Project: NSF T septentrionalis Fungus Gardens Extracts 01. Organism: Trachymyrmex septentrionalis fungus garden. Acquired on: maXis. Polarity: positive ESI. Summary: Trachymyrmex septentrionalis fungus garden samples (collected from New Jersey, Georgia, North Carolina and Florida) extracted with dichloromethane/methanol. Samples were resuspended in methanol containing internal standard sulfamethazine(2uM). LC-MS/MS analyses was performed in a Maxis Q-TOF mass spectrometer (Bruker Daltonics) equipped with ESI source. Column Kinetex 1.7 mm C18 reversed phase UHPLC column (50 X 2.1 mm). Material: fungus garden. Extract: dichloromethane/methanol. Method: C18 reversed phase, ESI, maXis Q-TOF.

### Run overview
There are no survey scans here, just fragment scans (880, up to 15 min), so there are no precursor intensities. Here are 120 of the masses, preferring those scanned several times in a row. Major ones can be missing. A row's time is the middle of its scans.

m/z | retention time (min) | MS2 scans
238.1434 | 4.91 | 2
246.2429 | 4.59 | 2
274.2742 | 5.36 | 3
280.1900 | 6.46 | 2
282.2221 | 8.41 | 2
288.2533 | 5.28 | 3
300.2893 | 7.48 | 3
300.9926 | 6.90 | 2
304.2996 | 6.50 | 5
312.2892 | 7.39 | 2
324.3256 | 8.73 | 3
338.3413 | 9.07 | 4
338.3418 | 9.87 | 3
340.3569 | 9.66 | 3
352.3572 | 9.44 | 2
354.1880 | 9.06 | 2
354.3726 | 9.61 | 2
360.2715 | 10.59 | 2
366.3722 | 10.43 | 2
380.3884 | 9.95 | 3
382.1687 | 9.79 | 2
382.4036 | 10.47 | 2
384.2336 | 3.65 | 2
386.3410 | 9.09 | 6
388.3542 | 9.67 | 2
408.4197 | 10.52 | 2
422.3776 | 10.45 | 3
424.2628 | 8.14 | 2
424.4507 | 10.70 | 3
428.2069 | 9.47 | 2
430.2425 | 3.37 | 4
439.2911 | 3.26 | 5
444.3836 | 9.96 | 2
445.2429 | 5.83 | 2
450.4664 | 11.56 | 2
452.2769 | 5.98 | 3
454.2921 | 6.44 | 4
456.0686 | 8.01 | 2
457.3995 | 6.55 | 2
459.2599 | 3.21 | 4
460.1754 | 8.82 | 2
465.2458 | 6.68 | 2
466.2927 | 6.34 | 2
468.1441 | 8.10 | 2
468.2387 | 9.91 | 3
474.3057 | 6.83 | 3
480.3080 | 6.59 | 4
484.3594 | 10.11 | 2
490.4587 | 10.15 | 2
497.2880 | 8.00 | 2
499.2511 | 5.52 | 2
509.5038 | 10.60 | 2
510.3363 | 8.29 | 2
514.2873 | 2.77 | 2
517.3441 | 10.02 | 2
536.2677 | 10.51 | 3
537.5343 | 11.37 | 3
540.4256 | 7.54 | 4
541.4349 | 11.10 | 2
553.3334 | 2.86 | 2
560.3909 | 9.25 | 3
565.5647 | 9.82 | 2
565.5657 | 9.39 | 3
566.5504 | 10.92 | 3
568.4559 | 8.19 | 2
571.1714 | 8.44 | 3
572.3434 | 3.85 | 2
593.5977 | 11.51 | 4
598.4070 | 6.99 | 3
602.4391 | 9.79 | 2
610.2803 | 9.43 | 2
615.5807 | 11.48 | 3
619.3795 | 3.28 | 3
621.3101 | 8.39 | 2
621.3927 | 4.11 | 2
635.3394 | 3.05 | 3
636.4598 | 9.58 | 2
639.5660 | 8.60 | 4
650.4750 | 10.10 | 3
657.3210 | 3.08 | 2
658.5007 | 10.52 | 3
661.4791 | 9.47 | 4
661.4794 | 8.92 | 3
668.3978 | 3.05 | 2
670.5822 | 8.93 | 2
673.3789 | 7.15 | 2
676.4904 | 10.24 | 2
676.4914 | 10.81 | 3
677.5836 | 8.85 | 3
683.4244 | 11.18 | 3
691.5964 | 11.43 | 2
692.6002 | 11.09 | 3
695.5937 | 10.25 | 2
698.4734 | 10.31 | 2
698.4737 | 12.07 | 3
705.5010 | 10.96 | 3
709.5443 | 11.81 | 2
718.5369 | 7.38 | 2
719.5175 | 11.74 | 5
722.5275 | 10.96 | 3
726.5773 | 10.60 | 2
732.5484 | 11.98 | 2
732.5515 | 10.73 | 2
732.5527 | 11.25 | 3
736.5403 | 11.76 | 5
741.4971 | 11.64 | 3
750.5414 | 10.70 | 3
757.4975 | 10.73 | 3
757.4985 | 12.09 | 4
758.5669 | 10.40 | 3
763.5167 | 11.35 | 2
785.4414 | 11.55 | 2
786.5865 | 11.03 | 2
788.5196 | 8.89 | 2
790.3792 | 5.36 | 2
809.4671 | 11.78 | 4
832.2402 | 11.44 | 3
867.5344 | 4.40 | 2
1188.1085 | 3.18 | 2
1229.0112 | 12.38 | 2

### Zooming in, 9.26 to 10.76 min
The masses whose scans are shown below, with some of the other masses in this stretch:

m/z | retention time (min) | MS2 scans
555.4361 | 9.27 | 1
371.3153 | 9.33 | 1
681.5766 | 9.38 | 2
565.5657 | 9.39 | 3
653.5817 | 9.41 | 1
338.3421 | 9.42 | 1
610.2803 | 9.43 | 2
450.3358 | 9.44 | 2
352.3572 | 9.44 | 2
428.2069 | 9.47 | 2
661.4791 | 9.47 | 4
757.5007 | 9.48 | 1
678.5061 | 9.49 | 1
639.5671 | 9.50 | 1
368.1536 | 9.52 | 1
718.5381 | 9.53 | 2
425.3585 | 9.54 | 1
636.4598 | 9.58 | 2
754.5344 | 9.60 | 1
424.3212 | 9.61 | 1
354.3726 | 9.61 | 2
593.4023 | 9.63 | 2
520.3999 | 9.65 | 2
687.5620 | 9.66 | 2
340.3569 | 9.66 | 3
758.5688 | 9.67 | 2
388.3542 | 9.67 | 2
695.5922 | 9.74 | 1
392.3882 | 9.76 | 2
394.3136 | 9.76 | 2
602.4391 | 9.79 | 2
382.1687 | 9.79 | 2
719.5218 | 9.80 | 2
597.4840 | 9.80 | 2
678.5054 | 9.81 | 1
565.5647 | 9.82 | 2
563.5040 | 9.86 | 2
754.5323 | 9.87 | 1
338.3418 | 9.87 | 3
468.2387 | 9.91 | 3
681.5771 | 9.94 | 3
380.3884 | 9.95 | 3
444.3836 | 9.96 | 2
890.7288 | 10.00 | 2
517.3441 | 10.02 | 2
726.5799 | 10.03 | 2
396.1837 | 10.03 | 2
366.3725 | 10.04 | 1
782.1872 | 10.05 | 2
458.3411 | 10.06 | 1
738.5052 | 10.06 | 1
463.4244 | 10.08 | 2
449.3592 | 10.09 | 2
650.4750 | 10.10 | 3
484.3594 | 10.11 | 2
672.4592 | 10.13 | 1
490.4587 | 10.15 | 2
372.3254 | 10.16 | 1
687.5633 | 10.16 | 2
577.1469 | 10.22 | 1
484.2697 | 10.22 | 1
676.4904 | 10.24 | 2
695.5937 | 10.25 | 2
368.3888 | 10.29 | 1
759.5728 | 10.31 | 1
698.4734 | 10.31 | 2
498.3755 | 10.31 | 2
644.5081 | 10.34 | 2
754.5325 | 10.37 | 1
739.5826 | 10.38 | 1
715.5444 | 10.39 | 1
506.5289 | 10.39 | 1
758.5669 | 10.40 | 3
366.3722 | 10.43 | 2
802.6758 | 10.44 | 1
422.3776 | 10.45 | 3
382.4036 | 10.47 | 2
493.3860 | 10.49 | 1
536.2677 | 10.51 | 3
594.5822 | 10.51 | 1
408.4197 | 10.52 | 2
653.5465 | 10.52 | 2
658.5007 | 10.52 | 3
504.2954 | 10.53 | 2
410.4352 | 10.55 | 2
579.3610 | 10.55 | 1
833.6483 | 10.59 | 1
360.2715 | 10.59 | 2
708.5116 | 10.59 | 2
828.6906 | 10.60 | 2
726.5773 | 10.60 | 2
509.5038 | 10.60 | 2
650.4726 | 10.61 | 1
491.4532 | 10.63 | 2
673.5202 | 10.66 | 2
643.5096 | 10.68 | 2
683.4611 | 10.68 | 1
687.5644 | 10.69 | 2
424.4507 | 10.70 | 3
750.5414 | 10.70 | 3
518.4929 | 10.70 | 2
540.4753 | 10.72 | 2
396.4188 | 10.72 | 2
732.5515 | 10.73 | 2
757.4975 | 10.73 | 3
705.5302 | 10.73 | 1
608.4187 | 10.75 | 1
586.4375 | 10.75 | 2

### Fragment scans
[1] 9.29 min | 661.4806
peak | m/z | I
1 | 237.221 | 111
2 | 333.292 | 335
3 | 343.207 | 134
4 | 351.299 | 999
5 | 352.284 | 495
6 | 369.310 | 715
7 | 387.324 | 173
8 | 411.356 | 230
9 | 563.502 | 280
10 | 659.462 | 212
Tentative composition C36H70O8P+.

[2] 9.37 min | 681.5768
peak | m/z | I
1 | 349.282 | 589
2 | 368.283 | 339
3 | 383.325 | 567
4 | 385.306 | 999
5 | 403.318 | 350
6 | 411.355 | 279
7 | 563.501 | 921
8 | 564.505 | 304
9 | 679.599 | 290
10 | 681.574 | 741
Ion formula C40H77N2O6+; adduct and structure open. This scan alone may not settle the call. Confidence 0.91.
Peak formulas, by exact mass: m/z 368.283 C24H36N2O+• | m/z 383.325 C22H43N2O3+ | m/z 385.306 C21H41N2O4+ | m/z 681.574 precursor
Ranked candidates for C40H76N2O6 [M+H]+: CCCCCCCCCCCCCC(CC(=O)NC(CCCN)C(=O)O)OC(=O)C(O)CCCCCCCCC1CC1CCCCCC (16%) | CCCCCCCCCCCCCC(CC(=O)NC(CCCN)C(=O)O)OC(=O)CC(O)CCCCCCCC1CC1CCCCCC (4%) | something else (80%)

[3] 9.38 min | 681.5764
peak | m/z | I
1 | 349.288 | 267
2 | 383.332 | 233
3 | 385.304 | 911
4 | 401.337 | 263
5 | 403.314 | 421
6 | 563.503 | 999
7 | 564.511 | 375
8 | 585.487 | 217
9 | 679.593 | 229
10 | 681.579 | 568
Tentative composition C40H77N2O6+. This scan alone may not settle the call. Confidence 0.80.
Peak formulas, by exact mass: m/z 349.288 C26H37+ | m/z 385.304 C21H41N2O4+ | m/z 401.337 C22H45N2O4+ | m/z 563.503 C36H67O4+ | m/z 585.487 C38H65O4+ | m/z 681.579 precursor
Ranked candidates for C40H76N2O6 [M+H]+: CCCCCCCCCCCCCC(CC(=O)NC(CCCN)C(=O)O)OC(=O)C(O)CCCCCCCCC1CC1CCCCCC (11%) | CCCCCCCCCCCCCC(CC(=O)NC(CCCN)C(=O)O)OC(=O)CC(O)CCCCCCCC1CC1CCCCCC (3%) | something else (86%)

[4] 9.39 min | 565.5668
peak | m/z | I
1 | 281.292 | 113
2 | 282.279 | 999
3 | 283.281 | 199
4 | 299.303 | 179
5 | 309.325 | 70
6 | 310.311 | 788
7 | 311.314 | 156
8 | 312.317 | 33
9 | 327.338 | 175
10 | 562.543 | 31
[M+H]+ of C36H72N2O2; probably N-[2-(hexadecanoylamino)ethyl]octadecanamide, CCCCCCCCCCCCCCCCCC(=O)NCCNC(=O)CCCCCCCCCCCCCCC or a near isomer. Confidence 0.73. Likely class: Fatty Acyls.
Peak formulas, by exact mass: m/z 282.279 C18H36NO+ | m/z 309.325 C20H41N2+ | m/z 310.311 C20H40NO+ | m/z 327.338 C20H43N2O+

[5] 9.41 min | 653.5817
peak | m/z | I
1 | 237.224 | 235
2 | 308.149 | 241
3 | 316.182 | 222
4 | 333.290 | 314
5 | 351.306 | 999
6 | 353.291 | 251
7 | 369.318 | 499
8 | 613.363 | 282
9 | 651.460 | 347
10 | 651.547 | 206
Tentative composition C39H77N2O5+.

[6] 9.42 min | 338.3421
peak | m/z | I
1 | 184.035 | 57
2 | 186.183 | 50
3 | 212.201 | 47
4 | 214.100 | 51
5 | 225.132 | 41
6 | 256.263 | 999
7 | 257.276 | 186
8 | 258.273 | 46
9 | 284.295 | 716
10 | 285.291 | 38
Tentative composition C22H44NO+. Confidence 0.86.
Peak formulas, by exact mass: m/z 212.201 C13H26NO+ | m/z 256.263 C16H34NO+ (loss of C6H10) | m/z 284.295 C18H38NO+ (loss of C4H6)

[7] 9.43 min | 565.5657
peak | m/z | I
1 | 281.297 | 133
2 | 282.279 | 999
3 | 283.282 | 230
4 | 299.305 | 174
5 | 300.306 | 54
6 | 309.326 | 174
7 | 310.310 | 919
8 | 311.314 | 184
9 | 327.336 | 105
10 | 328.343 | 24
[M+H]+ of C36H72N2O2; probably N-[2-(hexadecanoylamino)ethyl]octadecanamide, CCCCCCCCCCCCCCCCCC(=O)NCCNC(=O)CCCCCCCCCCCCCCC or a near isomer. Confidence 0.73. Likely class: Fatty Acyls.
Peak formulas, by exact mass: m/z 282.279 C18H36NO+ | m/z 299.305 C18H39N2O+ | m/z 309.326 C20H41N2+ | m/z 310.310 C20H40NO+ | m/z 327.336 C20H43N2O+

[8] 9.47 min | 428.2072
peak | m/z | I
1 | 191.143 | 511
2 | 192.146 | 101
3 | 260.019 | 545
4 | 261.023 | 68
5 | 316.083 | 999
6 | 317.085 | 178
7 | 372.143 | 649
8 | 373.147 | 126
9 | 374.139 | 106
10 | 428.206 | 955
Likely formula C25H33NOS2 ([M+H]+, ion C25H34NOS2+). Confidence 0.96. Likely class: Benzothiazoles.
Peak formulas, by exact mass: m/z 191.143 C13H19O+ | m/z 260.019 C13H10NOS2+ | m/z 316.083 C17H18NOS2+ | m/z 372.143 C21H26NOS2+ (loss of C4H8) | m/z 428.206 precursor

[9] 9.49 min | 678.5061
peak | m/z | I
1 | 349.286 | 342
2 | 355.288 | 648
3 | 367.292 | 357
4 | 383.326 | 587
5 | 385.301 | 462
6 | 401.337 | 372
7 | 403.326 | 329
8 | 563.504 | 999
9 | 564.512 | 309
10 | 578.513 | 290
Ion formula C36H73NO8P+; adduct and structure open. This scan alone may not settle the call.

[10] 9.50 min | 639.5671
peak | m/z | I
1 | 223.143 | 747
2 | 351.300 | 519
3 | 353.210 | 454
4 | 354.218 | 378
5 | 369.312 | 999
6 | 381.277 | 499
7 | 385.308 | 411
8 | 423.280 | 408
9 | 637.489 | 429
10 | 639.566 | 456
Tentative composition C38H75N2O5+.

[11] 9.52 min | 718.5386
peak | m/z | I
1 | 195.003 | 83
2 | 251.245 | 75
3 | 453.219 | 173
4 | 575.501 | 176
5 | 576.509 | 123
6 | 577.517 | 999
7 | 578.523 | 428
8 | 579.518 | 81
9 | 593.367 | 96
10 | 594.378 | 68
PE 34:1, C39H76NO8P, [M+H]+; phosphatidylethanolamine by its class-specific fragments.
Peak formulas, by exact mass: m/z 575.501 C37H67O4+ | m/z 576.509 C33H71NO4P+ | m/z 577.517 C37H69O4+

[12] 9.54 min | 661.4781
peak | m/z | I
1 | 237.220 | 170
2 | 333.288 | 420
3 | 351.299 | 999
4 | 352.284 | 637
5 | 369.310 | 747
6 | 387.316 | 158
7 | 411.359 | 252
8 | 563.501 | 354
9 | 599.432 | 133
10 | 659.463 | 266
Tentative composition C36H70O8P+. Some main peaks are unassigned, so the spectrum may be mixed.

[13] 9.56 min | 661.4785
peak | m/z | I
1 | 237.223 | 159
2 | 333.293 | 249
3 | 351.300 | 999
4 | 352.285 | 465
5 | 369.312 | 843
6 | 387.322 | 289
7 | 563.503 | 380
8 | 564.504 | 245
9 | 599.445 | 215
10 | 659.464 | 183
Tentative composition C36H70O8P+.

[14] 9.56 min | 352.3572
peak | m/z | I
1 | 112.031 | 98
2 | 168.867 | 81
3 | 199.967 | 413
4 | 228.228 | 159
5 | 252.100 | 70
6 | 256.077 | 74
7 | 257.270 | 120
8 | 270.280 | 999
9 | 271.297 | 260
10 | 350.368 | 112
Likely formula C23H45NO ([M+H]+, ion C23H46NO+). This scan alone may not settle the call. Confidence 0.85.
Peak formulas, by exact mass: m/z 270.280 C17H36NO+ (loss of C6H10)
Ranked candidates for C23H45NO [M+H]+: N-cyclohexylheptadecanamide, CCCCCCCCCCCCCCCCC(=O)NC1CCCCC1 (23%) | CCCCCCCCCCCCCCCC(=O)N(C)C1CCCCC1 (in silico) (3%) | something else (74%)

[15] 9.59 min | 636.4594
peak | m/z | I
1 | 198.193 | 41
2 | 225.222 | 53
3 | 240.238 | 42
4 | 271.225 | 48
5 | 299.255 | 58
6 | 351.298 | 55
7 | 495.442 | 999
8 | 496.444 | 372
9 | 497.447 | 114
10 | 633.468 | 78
[M+H]+ of PE 28:0, C33H66NO8P (rule-based lipid annotation). Only the total of carbons and double bonds is known.
Peak formulas, by exact mass: m/z 225.222 C15H29O+ | m/z 495.442 C31H59O4+

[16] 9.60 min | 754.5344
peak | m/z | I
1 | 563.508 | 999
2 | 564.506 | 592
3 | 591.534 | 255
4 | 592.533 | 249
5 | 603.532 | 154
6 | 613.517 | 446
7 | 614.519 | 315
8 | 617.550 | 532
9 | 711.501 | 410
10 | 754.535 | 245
A weak lead: PE 35:1, C40H78NO8P, [M+Na]+. Confidence 0.57.
Peak formulas, by exact mass: m/z 563.508 C39H65NO+• | m/z 613.517 C38H70NaO4+ | m/z 754.535 precursor

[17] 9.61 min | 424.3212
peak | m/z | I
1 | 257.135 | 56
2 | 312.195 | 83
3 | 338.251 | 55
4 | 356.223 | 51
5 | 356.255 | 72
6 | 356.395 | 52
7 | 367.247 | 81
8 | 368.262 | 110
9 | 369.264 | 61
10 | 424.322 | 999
Tentative composition C28H42NO2+. This scan alone may not settle the call.

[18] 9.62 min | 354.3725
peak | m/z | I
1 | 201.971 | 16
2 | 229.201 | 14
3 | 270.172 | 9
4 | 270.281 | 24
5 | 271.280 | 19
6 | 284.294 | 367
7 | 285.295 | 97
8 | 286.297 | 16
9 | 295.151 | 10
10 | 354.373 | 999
Likely formula C23H47NO ([M+H]+, ion C23H48NO+). This scan alone may not settle the call. Confidence 0.83.
Peak formulas, by exact mass: m/z 284.294 C18H38NO+ (loss of C5H10) | m/z 354.373 precursor

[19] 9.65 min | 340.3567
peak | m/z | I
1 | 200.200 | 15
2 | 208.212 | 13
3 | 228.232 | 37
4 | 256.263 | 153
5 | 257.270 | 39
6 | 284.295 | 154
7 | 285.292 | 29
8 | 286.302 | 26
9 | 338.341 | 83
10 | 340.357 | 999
Likely formula C22H45NO ([M+H]+, ion C22H46NO+). Confidence 0.96.
Peak formulas, by exact mass: m/z 200.200 C12H26NO+ | m/z 228.232 C14H30NO+ | m/z 256.263 C16H34NO+ (loss of C6H12) | m/z 284.295 C18H38NO+ (loss of C4H8) | m/z 340.357 precursor

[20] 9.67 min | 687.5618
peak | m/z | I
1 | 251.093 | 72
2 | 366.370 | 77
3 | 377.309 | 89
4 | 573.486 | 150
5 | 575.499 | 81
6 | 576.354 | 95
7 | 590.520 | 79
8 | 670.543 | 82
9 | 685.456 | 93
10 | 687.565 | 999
Tentative composition C40H76N2NaO5+. This ion alone may not settle the call.

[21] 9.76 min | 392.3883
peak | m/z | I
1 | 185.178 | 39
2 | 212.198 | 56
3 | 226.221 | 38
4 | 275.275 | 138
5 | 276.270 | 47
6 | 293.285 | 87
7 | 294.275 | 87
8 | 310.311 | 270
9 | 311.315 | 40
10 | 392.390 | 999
Tentative composition C26H50NO+.

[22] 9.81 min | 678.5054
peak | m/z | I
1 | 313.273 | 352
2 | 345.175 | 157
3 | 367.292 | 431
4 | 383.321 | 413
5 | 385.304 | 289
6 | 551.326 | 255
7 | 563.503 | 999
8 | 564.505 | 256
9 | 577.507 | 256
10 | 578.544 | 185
Tentative composition C36H73NO8P+. This scan alone may not settle the call.

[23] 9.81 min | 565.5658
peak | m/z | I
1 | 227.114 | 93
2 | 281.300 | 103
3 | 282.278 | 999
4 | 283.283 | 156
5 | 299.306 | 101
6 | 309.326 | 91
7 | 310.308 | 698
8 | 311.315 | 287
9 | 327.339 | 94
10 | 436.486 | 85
Ion formula C36H73N2O2+; adduct and structure open. This scan alone may not settle the call.

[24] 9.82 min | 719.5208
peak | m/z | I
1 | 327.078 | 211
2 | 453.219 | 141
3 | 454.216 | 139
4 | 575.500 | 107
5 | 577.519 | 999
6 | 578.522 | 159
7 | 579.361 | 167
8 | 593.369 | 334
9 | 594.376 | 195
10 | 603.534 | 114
[M+H]+ of C39H75O9P; probably CCCCCCC=CCCCCCCCCCC(=O)OC(COC(=O)CCCCCCCCCCCCCCC)COP(=O)(O)OCCO or a near isomer.

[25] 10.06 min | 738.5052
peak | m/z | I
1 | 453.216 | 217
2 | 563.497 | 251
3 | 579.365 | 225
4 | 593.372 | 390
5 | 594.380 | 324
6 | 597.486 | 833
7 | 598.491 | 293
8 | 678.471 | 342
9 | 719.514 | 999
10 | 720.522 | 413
phosphatidylethanolamine; PE 36:5; C41H72NO8P; [M+H]+.
Peak formulas, by exact mass: m/z 579.365 C32H54NO6P+• | m/z 597.486 C39H65O4+

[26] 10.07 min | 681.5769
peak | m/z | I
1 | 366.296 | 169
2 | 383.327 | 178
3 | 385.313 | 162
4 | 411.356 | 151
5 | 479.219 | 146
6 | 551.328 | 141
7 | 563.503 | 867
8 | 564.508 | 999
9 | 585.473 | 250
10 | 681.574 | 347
Tentative composition C40H77N2O6+. This scan alone may not settle the call.

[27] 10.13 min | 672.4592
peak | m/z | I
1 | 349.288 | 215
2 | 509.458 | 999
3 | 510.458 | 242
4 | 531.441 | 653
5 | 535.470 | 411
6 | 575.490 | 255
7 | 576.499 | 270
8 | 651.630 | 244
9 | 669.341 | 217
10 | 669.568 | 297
Tentative composition C34H68NNaO8P+. This ion alone may not settle the call.

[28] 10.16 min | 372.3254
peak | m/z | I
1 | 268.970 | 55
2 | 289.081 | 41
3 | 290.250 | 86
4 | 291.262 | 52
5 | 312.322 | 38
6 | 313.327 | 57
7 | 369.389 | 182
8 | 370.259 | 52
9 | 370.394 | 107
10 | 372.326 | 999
Ion formula C25H42NO+; adduct and structure open. This scan alone may not settle the call.

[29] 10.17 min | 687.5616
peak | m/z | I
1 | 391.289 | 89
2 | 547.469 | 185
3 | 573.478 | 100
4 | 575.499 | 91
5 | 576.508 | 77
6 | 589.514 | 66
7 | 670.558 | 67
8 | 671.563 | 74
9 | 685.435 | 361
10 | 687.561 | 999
Tentative composition C40H76N2NaO5+. This ion alone may not settle the call.

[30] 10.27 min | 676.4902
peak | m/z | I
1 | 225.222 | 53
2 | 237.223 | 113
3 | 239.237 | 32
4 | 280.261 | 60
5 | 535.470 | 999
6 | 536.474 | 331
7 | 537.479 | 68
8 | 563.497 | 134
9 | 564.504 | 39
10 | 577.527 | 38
PE 31:1, C36H70NO8P, [M+H]+; phosphatidylethanolamine by its class-specific fragments.
Peak formulas, by exact mass: m/z 225.222 C15H29O+ | m/z 535.470 C34H63O4+

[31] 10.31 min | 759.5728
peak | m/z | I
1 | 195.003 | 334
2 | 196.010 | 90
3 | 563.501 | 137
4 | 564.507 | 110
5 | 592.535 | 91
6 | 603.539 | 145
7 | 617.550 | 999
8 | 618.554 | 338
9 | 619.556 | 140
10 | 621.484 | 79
Tentative composition C42H81NO8P+. Confidence 0.86. Likely class: Glycerophospholipids. The selected precursor is its M+1 isotope peak.

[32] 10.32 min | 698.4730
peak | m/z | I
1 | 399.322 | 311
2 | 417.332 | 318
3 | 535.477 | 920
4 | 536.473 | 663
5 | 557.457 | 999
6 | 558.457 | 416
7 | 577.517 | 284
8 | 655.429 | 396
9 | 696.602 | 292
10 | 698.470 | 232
Appears at about the same time as scan 30, and together they fit one molecule, C36H70NO8P, as [M+H]+ there and [M+Na]+ here. So this ion is probably C36H70NNaO8P+.

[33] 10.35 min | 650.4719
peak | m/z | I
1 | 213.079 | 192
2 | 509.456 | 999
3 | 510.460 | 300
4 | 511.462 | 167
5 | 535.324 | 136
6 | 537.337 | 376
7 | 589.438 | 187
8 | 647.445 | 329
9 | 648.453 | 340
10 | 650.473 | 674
Fragments are those of a phosphatidylethanolamine. Mass fits PE 29:0, C34H68NO8P, as [M+H]+. Only the total of carbons and double bonds is known.
Peak formulas, by exact mass: m/z 509.456 C32H61O4+ | m/z 650.473 precursor

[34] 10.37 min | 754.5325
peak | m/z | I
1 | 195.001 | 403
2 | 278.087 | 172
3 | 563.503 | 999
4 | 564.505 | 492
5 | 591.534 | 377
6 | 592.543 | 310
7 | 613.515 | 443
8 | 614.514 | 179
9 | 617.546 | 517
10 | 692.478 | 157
Probably PE 35:1, C40H78NO8P, as [M+Na]+. This ion alone may not settle the call. Confidence 0.74.
Peak formulas, by exact mass: m/z 613.515 C38H70NaO4+ | m/z 614.514 C39H68NO4+ | m/z 617.546 C38H74NaO4+

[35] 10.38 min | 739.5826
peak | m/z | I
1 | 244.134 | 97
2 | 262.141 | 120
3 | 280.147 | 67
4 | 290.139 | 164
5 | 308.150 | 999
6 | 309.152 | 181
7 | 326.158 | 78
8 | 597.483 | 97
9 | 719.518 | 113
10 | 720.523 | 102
Tentative composition C42H79N2O8+. Confidence 0.54.
Peak formulas, by exact mass: m/z 290.139 C16H20NO4+ | m/z 308.150 C16H22NO5+ | m/z 597.483 C34H65N2O6+

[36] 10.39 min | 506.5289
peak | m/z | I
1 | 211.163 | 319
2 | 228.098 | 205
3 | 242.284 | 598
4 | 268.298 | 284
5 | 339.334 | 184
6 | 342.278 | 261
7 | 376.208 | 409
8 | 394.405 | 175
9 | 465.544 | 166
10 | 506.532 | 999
Tentative composition C34H68NO+.

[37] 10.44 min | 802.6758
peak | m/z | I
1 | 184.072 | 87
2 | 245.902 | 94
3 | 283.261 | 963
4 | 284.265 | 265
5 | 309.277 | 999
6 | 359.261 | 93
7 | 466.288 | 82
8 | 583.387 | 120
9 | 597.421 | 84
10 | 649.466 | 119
Tentative composition C46H92NO9+. This scan alone may not settle the call.

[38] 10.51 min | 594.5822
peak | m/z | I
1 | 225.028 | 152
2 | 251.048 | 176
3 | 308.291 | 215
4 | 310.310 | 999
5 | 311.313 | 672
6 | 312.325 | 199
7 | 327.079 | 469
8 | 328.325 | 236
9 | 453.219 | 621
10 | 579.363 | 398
Tentative composition C38H76NO3+. Some main peaks are unassigned, so the spectrum may be mixed.

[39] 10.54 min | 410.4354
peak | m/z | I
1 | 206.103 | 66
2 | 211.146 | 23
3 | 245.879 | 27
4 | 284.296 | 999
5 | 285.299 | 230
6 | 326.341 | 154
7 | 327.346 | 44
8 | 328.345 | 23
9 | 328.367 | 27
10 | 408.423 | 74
Likely formula C27H55NO ([M+H]+, ion C27H56NO+). This scan alone may not settle the call. Confidence 0.70.
Peak formulas, by exact mass: m/z 284.296 C18H38NO+ | m/z 326.341 C21H44NO+ (loss of C6H12)
Ranked candidates for C27H55NO [M+H]+: N-nonyloctadecanamide, CCCCCCCCCCCCCCCCCC(=O)NCCCCCCCCC (12%) | something else (88%)

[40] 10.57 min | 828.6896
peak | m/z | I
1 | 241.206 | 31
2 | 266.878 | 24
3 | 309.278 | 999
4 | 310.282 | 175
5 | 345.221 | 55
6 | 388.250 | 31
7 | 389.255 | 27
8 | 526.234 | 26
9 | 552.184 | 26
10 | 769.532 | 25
[M+NH4]+ of C48H90O9; a weak lead is CCCCCCCCC=CCCCCCCCC(=O)OCCOCCOCCOCCOCCOCCOC(=O)CCCCCCCC=CCCCCCCCC or something close to it. Confidence 0.61. Likely class: Glycerolipids.
Peak formulas, by exact mass: m/z 309.278 C20H37O2+ | m/z 345.221 C25H29O+

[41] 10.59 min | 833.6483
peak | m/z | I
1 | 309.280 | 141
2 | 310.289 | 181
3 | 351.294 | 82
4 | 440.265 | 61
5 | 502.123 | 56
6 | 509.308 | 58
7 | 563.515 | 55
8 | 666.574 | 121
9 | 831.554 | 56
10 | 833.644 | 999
Elutes with scan 40, and the two masses fit one molecule, C48H90O9, as [M+NH4]+ there and [M+Na]+ here. That would make the ion C48H90NaO9+.

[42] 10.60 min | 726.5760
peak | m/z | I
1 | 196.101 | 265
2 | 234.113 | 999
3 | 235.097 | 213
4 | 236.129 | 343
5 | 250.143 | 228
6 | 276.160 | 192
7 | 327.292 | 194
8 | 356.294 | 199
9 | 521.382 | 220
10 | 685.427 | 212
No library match. Candidate ion formulas, none certain: C42H81NO6P+ 0.20.

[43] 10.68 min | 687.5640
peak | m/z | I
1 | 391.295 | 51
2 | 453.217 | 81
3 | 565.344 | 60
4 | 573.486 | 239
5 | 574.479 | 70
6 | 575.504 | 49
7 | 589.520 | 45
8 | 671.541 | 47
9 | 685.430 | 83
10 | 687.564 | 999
Tentative composition C40H76N2NaO5+. This ion alone may not settle the call.

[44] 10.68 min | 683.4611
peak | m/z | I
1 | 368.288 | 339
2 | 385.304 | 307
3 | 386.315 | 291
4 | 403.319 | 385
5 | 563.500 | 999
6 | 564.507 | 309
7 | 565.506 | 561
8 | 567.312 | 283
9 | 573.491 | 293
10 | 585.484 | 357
Probably PA 33:1, C36H69O8P, as [M+Na]+.

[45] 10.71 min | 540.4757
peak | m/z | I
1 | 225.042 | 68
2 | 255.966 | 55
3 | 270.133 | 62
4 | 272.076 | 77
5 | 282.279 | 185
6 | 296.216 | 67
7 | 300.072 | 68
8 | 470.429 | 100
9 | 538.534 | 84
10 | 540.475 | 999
Tentative composition C34H63NNaO2+. This ion alone may not settle the call.

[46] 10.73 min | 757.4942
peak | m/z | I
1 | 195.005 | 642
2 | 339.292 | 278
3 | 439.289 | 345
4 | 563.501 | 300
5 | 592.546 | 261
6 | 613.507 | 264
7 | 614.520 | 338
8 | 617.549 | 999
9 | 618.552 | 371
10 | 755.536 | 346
Tentative composition C39H75NaO10P+.
Peak formulas, by exact mass: m/z 617.549 C38H74NaO4+

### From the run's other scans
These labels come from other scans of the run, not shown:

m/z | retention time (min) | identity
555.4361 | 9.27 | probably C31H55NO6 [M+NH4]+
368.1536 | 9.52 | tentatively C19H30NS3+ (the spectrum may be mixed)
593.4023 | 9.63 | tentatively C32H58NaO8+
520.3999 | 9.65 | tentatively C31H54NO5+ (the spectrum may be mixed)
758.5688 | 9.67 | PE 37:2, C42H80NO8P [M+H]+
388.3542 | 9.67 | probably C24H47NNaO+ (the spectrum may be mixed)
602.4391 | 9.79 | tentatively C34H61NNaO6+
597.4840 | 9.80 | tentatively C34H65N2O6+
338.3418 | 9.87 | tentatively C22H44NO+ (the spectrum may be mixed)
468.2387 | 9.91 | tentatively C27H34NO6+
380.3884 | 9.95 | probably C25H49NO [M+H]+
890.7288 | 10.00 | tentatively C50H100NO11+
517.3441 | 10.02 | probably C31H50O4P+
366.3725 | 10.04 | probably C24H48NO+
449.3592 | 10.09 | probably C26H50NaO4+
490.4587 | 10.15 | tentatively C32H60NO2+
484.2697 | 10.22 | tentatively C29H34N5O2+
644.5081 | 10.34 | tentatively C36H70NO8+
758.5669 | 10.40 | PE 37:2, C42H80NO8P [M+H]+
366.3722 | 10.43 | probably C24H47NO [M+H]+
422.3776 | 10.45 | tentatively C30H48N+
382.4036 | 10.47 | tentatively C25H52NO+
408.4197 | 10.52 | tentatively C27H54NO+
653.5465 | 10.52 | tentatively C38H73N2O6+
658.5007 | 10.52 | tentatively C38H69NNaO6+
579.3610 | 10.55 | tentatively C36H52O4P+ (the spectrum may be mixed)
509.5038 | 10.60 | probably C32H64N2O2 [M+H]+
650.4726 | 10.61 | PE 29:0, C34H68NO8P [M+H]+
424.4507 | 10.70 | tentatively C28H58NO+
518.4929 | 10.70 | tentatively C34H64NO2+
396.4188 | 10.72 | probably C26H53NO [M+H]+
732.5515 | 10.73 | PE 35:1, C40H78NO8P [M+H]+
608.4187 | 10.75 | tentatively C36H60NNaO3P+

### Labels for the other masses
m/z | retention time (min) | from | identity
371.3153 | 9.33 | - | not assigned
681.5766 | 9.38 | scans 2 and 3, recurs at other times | probably C40H77N2O6+ (perhaps background, or a peak's tail)
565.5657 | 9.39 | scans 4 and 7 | likely N-[2-(hexadecanoylamino)ethyl]octadecanamide or an isomer, C36H72N2O2 [M+H]+, usually a lab contaminant
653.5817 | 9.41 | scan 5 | tentatively C39H77N2O5+
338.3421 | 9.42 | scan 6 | tentatively C22H44NO+
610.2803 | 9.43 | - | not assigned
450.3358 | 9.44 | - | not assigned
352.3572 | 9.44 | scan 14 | probably C23H45NO [M+H]+
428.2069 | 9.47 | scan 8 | probably C25H33NOS2 [M+H]+
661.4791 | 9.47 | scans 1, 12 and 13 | tentatively C36H70O8P+
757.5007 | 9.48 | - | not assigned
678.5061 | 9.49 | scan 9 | probably C36H73NO8P+
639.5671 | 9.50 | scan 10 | tentatively C38H75N2O5+
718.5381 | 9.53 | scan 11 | PE 34:1, C39H76NO8P [M+H]+
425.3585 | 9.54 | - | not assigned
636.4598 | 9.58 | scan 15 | PE 28:0, C33H66NO8P [M+H]+
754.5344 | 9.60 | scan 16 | tentatively PE 35:1, C40H78NO8P [M+Na]+
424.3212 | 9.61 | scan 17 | tentatively C28H42NO2+
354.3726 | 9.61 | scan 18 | probably C23H47NO [M+H]+
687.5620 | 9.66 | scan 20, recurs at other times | tentatively C40H76N2NaO5+ (perhaps background, or a peak's tail)
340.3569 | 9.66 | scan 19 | probably C22H45NO [M+H]+
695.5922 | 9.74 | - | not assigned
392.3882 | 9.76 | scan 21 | tentatively C26H50NO+
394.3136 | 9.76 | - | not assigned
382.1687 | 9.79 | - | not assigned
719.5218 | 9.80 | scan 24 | likely CCCCCCC=CCCCCCCCCCC(=O)OC(COC(=O)CCCCCCCCCCCCCCC)COP(=O)(O)OCCO or an isomer, C39H75O9P [M+H]+
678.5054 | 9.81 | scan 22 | tentatively C36H73NO8P+
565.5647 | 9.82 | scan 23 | probably C36H73N2O2+
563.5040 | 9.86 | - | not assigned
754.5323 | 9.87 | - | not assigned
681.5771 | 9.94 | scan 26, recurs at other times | tentatively C40H77N2O6+ (perhaps background, or a peak's tail)
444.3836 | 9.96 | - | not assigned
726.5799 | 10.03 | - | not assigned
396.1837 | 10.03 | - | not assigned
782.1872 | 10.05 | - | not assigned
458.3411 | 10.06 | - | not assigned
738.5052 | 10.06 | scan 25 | PE 36:5, C41H72NO8P [M+H]+
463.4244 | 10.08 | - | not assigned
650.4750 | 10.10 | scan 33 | PE 29:0, C34H68NO8P [M+H]+
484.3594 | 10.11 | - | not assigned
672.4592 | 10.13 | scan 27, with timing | probably [M+Na]+ of the molecule that gives 650.4750 (PE 29:0)
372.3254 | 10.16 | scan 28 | probably C25H42NO+
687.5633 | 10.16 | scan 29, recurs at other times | tentatively C40H76N2NaO5+ (perhaps background, or a peak's tail)
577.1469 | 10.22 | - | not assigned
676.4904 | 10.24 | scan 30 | PE 31:1, C36H70NO8P [M+H]+
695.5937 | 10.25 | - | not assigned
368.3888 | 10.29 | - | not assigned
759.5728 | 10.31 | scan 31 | perhaps an isotope peak of C42H81NO8P+
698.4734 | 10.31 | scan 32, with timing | probably [M+Na]+ of the molecule that gives 676.4904 (PE 31:1)
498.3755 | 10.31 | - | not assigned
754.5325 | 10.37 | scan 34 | likely PE 35:1, C40H78NO8P [M+Na]+
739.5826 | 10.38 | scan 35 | tentatively C42H79N2O8+
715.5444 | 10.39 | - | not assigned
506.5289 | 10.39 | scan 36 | tentatively C34H68NO+
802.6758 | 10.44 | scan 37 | tentatively C46H92NO9+
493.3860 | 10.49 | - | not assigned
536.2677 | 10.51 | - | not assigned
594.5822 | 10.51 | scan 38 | tentatively C38H76NO3+ (the spectrum may be mixed)
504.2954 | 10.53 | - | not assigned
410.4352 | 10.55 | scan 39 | probably C27H55NO [M+H]+
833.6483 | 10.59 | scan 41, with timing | probably [M+Na]+ of the molecule that gives 828.6906 (C48H90O9), usually a lab contaminant
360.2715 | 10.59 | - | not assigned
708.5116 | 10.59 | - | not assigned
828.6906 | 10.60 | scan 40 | tentatively CCCCCCCCC=CCCCCCCCC(=O)OCCOCCOCCOCCOCCOCCOC(=O)CCCCCCCC=CCCCCCCCC or an isomer, C48H90O9 [M+NH4]+, usually a lab contaminant
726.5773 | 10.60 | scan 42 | not assigned
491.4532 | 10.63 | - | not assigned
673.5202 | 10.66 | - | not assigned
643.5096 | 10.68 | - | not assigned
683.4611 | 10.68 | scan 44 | likely PA 33:1, C36H69O8P [M+Na]+
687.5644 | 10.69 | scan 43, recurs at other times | tentatively C40H76N2NaO5+ (perhaps background, or a peak's tail)
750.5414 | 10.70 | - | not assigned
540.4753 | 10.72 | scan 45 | tentatively C34H63NNaO2+
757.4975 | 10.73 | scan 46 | tentatively C39H75NaO10P+
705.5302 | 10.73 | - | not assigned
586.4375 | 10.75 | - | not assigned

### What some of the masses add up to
- At 10.10 min, 2 masses probably come from one molecule, PE 29:0 (C34H68NO8P): 650.4750 [M+H]+ and 672.4592 [M+Na]+.
- At 10.24 min, 2 masses probably come from one molecule, PE 31:1 (C36H70NO8P): 676.4904 [M+H]+ and 698.4734 [M+Na]+.
- At 10.60 min, 2 masses probably come from one molecule, tentatively CCCCCCCCC=CCCCCCCCC(=O)OCCOCCOCCOCCOCCOCCOC(=O)CCCCCCCC=CCCCCCCCC or an isomer (C48H90O9), usually a lab contaminant: 828.6906 [M+NH4]+ and 833.6483 [M+Na]+.